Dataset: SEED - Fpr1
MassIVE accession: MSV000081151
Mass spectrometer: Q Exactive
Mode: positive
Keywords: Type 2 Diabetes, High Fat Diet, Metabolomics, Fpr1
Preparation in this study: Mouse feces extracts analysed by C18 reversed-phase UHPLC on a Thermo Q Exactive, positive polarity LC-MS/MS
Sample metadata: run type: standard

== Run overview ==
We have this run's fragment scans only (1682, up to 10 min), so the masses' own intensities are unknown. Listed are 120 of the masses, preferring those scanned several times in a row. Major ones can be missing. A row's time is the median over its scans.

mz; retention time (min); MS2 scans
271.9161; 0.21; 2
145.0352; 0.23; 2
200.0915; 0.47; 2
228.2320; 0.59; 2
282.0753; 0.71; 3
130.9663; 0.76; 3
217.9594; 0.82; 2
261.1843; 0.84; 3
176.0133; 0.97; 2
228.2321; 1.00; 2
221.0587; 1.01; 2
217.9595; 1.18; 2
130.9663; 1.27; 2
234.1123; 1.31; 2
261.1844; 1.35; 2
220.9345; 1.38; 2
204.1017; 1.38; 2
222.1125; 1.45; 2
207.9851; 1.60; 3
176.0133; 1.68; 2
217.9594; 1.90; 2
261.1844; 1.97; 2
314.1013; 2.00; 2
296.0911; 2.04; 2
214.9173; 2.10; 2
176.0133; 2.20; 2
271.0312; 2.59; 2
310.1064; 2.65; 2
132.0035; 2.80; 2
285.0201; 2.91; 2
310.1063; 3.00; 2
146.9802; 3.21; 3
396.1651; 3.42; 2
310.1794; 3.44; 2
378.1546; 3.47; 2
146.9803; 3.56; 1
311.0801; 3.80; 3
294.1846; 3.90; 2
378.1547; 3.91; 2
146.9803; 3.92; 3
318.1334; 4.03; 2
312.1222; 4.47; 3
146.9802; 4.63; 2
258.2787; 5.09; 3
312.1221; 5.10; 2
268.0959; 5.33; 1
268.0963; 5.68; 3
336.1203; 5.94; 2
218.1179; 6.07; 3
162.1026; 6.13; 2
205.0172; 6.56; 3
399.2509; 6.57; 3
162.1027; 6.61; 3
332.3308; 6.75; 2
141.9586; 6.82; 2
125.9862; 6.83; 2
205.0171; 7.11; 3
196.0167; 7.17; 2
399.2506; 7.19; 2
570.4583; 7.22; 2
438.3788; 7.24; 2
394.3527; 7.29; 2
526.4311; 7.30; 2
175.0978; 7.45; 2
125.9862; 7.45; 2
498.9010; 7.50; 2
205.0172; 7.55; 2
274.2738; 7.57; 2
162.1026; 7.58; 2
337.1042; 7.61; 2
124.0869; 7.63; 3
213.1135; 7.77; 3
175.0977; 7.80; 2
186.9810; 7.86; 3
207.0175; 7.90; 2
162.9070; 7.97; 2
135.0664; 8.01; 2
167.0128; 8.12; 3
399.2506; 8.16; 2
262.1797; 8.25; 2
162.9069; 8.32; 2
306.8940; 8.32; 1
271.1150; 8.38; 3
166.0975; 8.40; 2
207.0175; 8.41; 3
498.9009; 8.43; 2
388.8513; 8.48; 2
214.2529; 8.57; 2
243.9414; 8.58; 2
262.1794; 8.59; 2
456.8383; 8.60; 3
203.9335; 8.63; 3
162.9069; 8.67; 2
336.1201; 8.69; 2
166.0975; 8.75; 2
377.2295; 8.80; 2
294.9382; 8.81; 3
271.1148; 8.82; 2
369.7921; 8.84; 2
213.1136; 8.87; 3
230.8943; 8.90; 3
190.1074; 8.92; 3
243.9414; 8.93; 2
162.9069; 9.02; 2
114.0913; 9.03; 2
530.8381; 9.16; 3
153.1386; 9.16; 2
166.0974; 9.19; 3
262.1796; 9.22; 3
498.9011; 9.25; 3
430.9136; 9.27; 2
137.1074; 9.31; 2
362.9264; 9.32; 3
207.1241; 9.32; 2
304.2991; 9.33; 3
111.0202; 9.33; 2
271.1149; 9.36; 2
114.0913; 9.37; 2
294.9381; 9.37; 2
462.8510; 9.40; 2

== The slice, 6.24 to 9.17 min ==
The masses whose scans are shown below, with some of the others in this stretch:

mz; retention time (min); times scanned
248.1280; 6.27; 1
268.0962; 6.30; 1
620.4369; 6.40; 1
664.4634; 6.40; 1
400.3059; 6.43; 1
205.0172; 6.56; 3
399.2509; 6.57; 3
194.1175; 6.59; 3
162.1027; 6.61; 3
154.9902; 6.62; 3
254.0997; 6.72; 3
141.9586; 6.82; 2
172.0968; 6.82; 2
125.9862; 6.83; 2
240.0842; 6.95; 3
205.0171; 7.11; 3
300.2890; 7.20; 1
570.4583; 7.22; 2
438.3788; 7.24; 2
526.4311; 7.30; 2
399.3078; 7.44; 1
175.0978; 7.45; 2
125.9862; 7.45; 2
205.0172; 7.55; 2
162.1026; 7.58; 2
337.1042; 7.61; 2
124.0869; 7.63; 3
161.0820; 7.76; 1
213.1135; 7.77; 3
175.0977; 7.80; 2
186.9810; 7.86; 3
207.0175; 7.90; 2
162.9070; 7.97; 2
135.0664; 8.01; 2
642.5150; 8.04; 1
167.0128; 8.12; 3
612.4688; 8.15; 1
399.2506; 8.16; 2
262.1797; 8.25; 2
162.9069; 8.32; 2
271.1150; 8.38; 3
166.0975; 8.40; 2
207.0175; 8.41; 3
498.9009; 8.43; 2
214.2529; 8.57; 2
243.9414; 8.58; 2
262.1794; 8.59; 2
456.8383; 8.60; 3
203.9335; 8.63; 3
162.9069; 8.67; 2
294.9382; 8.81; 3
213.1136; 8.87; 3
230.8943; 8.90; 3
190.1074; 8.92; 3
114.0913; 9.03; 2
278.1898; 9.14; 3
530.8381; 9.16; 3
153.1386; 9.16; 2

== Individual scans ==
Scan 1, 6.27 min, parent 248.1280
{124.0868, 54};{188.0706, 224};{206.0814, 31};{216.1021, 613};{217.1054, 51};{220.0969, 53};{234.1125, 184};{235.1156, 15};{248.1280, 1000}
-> Likely formula C14H17NO3 ([M+H]+, ion C14H18NO3+). Estimated probability 0.90.
Assigned peaks:
- 188.0706 C11H10NO2+ loss of C3H8O
- 206.0814 C11H12NO3+ loss of C3H6
- 216.1021 C13H14NO2+ loss of CH4O
- 220.0969 C12H14NO3+ loss of C2H4
- 234.1125 C13H16NO3+ loss of CH2
- 248.1280 C14H18NO3+ (precursor)

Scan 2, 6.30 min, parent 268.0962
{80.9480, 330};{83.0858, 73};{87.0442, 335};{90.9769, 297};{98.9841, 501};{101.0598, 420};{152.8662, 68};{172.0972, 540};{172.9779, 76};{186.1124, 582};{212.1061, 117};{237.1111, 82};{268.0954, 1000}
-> No confident match or formula.

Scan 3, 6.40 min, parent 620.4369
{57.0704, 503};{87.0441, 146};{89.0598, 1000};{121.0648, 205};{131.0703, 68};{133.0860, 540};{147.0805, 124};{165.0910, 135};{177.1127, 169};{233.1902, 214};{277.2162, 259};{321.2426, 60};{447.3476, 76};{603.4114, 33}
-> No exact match. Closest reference: Nonoxynol-9, CCCCCCCCCc1ccc(OCCOCCOCCOCCOCCOCCOCCOCCOCCO)cc1 ([M+NH4]+ 634.4525), shifted by -14.0157 (-CH2). 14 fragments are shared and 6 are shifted. Likely C32H58O10, observed as [M+NH4]+. Likely change: one CH2 fewer (demethylated form or lower homolog). The formula is firmer than the structure.
Assigned peaks:
- 57.0704 C4H9+
- 87.0441 C4H7O2+
- 89.0598 C4H9O2+
- 121.0648 C8H9O+
- 131.0703 C6H11O3+
- 133.0860 C6H13O3+
- 147.0805 C10H11O+
- 165.0910 C10H13O2+
- 177.1127 C8H17O4+
- 233.1902 C16H25O+
- 277.2162 C18H29O2+
- 321.2426 C20H33O3+
- 603.4114 C32H59O10+ loss of NH3

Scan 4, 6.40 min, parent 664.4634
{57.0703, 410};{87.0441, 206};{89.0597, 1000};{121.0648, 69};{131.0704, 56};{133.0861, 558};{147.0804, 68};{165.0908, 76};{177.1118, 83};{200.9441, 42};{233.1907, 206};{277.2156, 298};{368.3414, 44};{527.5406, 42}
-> Likely formula C34H62O11 ([M+NH4]+, ion C34H66NO11+). Estimated probability 0.96.
Assigned peaks:
- 57.0703 C4H9+
- 87.0441 C4H7O2+
- 89.0597 C4H9O2+
- 121.0648 C8H9O+
- 131.0704 C6H11O3+
- 133.0861 C6H13O3+
- 147.0804 C10H11O+
- 165.0908 C10H13O2+
- 177.1118 C8H17O4+
- 233.1907 C16H25O+
- 277.2156 C18H29O2+
Candidates for C34H62O11 [M+NH4]+, with the chance of each:
- Oxtoxynol-10, CC(C)(C)CC(C)(C)c1ccc(OCCOCCOCCOCCOCCOCCOCCOCCOCCOCCO)cc1 0.48
- CCCCCCCCc1ccc(OCCOCCOCCOCCOCCOCCOCCOCCOCCOCCO)cc1 0.10
- other 0.42

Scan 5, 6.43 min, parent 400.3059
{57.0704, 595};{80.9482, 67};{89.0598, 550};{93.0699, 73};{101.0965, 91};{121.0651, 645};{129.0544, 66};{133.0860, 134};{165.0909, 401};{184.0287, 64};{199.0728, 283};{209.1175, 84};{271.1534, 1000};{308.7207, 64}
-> Likely formula C22H38O5 ([M+NH4]+, ion C22H42NO5+). Estimated probability 0.98. Likely class: Benzene and substituted derivatives.
Assigned peaks:
- 57.0704 C4H9+
- 93.0699 C7H9+
- 101.0965 C6H13O+
- 121.0651 C8H9O+
- 129.0544 C6H9O3+
- 165.0909 C10H13O2+
- 209.1175 C12H17O3+
- 271.1534 C14H23O5+
Candidates for C22H38O5 [M+NH4]+, with the chance of each:
- Triton X-45(n=4), CC(C)(C)CC(C)(C)c1ccc(OCCOCCOCCOCCO)cc1 0.47
- other 0.53

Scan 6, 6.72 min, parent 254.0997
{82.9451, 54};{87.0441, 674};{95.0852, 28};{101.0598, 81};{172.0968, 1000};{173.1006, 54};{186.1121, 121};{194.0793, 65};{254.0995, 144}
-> Tentatively 2-[acetyl(2-acetyloxyethyl)amino]ethyl acetate, CC(=O)OCCN(CCOC(C)=O)C(C)=O (C10H17NO5, [M+Na]+). Estimated probability 0.65. Likely class: Carboxylic acids and derivatives.
Assigned peaks:
- 87.0441 C4H7O2+
- 101.0598 C5H9O2+
- 172.0968 C8H14NO3+ loss of C2H3NaO2
- 186.1121 C9H16NO3+ loss of CHNaO2
- 194.0793 C8H13NNaO3+ loss of C2H4O2
- 254.0995 C10H17NNaO5+ (precursor)
Candidates for C10H17NO5 [M+Na]+, with the chance of each:
- 2-[acetyl(2-acetyloxyethyl)amino]ethyl acetate, CC(=O)OCCN(CCOC(C)=O)C(C)=O 0.65
- other 0.35

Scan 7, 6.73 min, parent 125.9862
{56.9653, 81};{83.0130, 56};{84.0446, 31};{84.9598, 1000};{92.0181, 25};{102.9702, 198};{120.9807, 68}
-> Probably not a sample metabolite as such: calcium adduct ion, CaC3H4NO2+. Estimated probability 0.65.

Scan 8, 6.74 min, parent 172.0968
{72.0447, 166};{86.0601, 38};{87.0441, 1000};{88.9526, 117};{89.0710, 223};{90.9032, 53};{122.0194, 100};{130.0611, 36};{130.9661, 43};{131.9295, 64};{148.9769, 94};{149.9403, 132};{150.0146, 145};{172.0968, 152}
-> Ion formula probably C8H14NO3+. Estimated probability 0.72.
Assigned peaks:
- 72.0447 C3H6NO+
- 87.0441 C4H7O2+ loss of C4H7NO
- 172.0968 C8H14NO3+ (precursor)

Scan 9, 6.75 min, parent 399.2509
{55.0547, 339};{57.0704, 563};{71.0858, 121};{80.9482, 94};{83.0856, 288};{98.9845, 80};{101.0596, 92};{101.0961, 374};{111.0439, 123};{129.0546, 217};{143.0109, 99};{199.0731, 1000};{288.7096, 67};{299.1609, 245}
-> Likely Tri(butoxyethyl)phosphate, CCCCOCCOP(=O)(OCCOCCCC)OCCOCCCC (C18H39O7P, [M+H]+). Estimated probability 0.76. Likely class: Organic phosphoric acids and derivatives.
Assigned peaks:
- 55.0547 C4H7+
- 57.0704 C4H9+ (piece *CCCC)
- 71.0858 C5H11+
- 83.0856 C6H11+
- 98.9845 H4O4P+
- 101.0596 C5H9O2+
- 101.0961 C6H13O+ (piece *CCOCCCC)
- 111.0439 C6H7O2+
- 129.0546 C6H9O3+
- 143.0109 C2H8O5P+
- 199.0731 C6H16O5P+
- 299.1609 C12H28O6P+ (piece *OP(=O)(OCCOCCCC)OCCOCCCC)
Candidates for C18H39O7P [M+H]+, with the chance of each:
- Tri(butoxyethyl)phosphate, CCCCOCCOP(=O)(OCCOCCCC)OCCOCCCC 0.76
- other 0.24

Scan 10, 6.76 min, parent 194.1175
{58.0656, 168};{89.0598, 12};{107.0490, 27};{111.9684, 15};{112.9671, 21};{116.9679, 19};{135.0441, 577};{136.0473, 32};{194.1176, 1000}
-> Tentatively (4-carboxyphenyl)methyl-trimethylazanium, C[N+](C)(C)Cc1ccc(C(=O)O)cc1 (C11H16NO2, [M]+). Estimated probability 0.58.
Assigned peaks:
- 58.0656 C3H8N+
- 107.0490 C7H7O+ loss of C4H9NO
- 135.0441 C8H7O2+ loss of C3H9N
- 194.1176 C11H16NO2+ (precursor)
Candidates for C11H16NO2 [M]+, with the chance of each:
- (4-carboxyphenyl)methyl-trimethylazanium, C[N+](C)(C)Cc1ccc(C(=O)O)cc1 0.58
- (3-carboxyphenyl)methyl-trimethylazanium, C[N+](C)(C)Cc1cccc(C(=O)O)c1 0.06
- other 0.36

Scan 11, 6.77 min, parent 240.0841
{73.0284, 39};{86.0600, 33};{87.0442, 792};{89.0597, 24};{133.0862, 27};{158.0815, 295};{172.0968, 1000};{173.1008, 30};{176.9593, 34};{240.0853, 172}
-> Ion formula probably C9H15NNaO5+. Another ion of the same compound would help confirm this. Estimated probability 0.83.
Assigned peaks:
- 87.0442 C4H7O2+
- 158.0815 C7H12NO3+ loss of C2H3NaO2
- 172.0968 C8H14NO3+ loss of CHNaO2
- 240.0853 C9H15NNaO5+ (precursor)

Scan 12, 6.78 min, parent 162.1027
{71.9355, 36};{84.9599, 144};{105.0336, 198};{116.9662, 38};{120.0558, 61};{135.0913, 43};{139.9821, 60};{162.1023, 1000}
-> Ion formula probably C9H12N3+. This scan alone may not settle the call.

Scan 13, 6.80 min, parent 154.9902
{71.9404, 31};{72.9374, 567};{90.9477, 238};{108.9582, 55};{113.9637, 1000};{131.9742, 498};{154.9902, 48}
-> Reads as inorganic or metal-containing ion. Estimated probability 0.80.

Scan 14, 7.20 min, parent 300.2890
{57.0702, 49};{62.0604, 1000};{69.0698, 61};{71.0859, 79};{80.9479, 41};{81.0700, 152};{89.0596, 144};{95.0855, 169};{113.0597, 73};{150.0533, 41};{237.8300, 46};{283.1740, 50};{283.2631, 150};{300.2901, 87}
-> Lipid: NAE 16:0 (C18H37NO2, [M+H]+).
Assigned peaks:
- 57.0702 C4H9+
- 62.0604 C2H8NO+
- 69.0698 C5H9+
- 71.0859 C5H11+
- 81.0700 C6H9+
- 95.0855 C7H11+
- 113.0597 C6H9O2+
- 283.2631 C18H35O2+ loss of NH3
- 300.2901 C18H38NO2+ (precursor)

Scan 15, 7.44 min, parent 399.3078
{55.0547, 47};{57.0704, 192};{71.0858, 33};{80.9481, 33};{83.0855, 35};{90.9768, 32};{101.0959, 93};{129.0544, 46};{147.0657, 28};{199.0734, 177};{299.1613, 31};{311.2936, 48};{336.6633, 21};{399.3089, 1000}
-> Likely formula C21H44O5 ([M+Na]+, ion C21H44NaO5+). Estimated probability 0.91. Likely class: Organooxygen compounds. Another ion of the same compound would help confirm this.
Assigned peaks:
- 55.0547 C4H7+
- 57.0704 C4H9+
- 71.0858 C5H11+
- 83.0855 C6H11+
- 101.0959 C6H13O+
- 129.0544 C6H9O3+
- 147.0657 C6H11O4+
- 311.2936 C20H39O2+
- 399.3089 C21H44NaO5+ (precursor)

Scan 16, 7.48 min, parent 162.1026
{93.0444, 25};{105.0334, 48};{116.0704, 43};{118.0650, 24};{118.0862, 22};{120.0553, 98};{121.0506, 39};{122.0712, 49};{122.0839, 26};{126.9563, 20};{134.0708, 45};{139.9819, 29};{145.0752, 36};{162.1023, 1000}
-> The ion is C9H12N3+. Estimated probability 0.95.
Assigned peaks:
- 93.0444 C5H5N2+ loss of C4H7N
- 118.0650 C8H8N+ loss of CH4N2
- 120.0553 C6H6N3+ loss of C3H6
- 122.0712 C6H8N3+ loss of C3H4
- 122.0839 C7H10N2+•
- 134.0708 C7H8N3+ loss of C2H4
- 145.0752 C9H9N2+ loss of NH3
- 162.1023 C9H12N3+ (precursor)

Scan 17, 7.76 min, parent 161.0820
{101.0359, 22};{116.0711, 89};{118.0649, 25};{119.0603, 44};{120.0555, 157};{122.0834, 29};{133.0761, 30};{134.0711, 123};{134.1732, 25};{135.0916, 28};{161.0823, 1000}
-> The ion is C8H9N4+. Estimated probability 1.00.
Assigned peaks:
- 119.0603 C7H7N2+ loss of CH2N2
- 120.0555 C6H6N3+ loss of C2H3N
- 134.0711 C7H8N3+ loss of HCN
- 161.0823 C8H9N4+ (precursor)

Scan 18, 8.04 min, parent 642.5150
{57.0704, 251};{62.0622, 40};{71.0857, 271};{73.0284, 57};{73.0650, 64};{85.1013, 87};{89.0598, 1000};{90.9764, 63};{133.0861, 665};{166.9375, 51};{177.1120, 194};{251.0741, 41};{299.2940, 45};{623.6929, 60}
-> Likely formula C33H68O10 ([M+NH4]+, ion C33H72NO10+). Estimated probability 0.95. Likely class: Organooxygen compounds.
Assigned peaks:
- 57.0704 C4H9+
- 71.0857 C5H11+
- 73.0284 C3H5O2+
- 73.0650 C4H9O+
- 85.1013 C6H13+
- 89.0598 C4H9O2+
- 133.0861 C6H13O3+
- 177.1120 C8H17O4+
- 299.2940 C19H39O2+

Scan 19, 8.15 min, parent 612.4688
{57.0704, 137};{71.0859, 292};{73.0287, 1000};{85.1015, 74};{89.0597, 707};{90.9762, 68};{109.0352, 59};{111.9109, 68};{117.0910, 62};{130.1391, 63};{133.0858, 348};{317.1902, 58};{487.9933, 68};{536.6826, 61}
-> Likely formula C31H62O10 ([M+NH4]+, ion C31H66NO10+). Estimated probability 0.96.
Assigned peaks:
- 57.0704 C4H9+
- 71.0859 C5H11+
- 73.0287 C3H5O2+
- 85.1015 C6H13+
- 89.0597 C4H9O2+
- 117.0910 C6H13O2+
- 133.0858 C6H13O3+

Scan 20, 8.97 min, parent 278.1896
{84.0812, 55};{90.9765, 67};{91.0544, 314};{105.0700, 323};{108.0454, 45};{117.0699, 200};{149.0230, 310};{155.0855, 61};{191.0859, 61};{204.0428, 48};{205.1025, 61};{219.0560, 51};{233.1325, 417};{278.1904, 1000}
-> The ion is C20H24N+. Estimated probability 1.00. Likely class: Dibenzocycloheptenes.
Assigned peaks:
- 84.0812 C5H10N+
- 91.0544 C7H7+
- 105.0700 C8H9+
- 117.0699 C9H9+
- 155.0855 C12H11+
- 191.0859 C15H11+ loss of C5H13N
- 233.1325 C18H17+ loss of C2H7N
- 278.1904 C20H24N+ (precursor)

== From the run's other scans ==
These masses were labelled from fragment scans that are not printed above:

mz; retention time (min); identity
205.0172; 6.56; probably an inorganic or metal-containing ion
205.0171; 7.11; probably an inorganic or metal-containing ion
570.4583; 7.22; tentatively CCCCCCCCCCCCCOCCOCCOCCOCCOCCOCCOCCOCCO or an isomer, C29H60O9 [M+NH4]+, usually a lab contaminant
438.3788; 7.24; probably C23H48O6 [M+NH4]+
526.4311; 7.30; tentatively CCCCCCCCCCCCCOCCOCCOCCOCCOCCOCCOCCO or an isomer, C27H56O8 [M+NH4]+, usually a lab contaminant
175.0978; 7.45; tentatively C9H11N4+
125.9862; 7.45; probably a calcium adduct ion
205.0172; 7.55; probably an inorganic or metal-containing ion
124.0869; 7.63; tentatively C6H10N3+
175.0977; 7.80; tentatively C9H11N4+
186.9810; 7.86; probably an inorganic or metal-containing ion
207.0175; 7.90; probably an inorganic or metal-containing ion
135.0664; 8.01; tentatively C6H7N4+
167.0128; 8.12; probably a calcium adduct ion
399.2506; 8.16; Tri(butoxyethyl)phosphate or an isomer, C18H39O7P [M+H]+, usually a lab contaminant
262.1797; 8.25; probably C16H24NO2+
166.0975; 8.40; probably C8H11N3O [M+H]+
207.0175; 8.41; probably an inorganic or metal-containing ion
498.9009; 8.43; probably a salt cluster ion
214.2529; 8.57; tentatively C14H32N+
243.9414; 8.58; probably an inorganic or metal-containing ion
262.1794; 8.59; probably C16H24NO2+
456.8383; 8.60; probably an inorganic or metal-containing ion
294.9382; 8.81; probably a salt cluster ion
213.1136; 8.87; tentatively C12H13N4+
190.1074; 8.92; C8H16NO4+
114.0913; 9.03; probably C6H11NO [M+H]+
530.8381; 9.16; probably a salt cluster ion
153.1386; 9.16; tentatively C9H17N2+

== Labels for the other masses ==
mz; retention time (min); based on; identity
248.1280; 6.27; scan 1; probably C14H17NO3 [M+H]+
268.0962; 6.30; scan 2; unknown
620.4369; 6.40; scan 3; probably C32H58O10 [M+NH4]+, in a PEG-type series, so probably a contaminant
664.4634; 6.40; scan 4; probably C34H62O11 [M+NH4]+, in a PEG-type series, so probably a contaminant
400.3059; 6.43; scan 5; probably C22H38O5 [M+NH4]+, in a PEG-type series, so probably a contaminant
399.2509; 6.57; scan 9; likely Tri(butoxyethyl)phosphate, C18H39O7P [M+H]+, usually a lab contaminant
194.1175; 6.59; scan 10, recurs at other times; tentatively (4-carboxyphenyl)methyl-trimethylazanium, C11H16NO2 [M]+, usually a lab contaminant (perhaps background, or a peak's tail)
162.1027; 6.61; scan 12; tentatively C9H12N3+
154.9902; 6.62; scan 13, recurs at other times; probably an inorganic or metal-containing ion (perhaps background, or a peak's tail)
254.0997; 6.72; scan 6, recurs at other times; tentatively 2-[acetyl(2-acetyloxyethyl)amino]ethyl acetate, C10H17NO5 [M+Na]+, usually a lab contaminant (perhaps background, or a peak's tail)
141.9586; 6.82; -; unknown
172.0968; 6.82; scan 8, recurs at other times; tentatively C8H14NO3+ (perhaps background, or a peak's tail)
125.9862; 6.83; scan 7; probably a calcium adduct ion
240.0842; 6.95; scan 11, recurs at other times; tentatively C9H15NNaO5+ (perhaps background, or a peak's tail)
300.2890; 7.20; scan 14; NAE 16:0, C18H37NO2 [M+H]+
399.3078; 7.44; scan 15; probably C21H44O5 [M+Na]+
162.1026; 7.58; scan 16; C9H12N3+
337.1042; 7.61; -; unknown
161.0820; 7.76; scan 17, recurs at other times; C8H9N4+ (perhaps background, or a peak's tail)
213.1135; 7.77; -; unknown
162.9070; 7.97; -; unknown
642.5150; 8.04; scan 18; probably C33H68O10 [M+NH4]+, in a PEG-type series, so probably a contaminant
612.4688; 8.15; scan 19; probably C31H62O10 [M+NH4]+
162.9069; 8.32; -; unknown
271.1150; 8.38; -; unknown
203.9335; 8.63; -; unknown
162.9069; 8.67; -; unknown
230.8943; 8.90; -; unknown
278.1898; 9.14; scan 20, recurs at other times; C20H24N+ (perhaps background, or a peak's tail)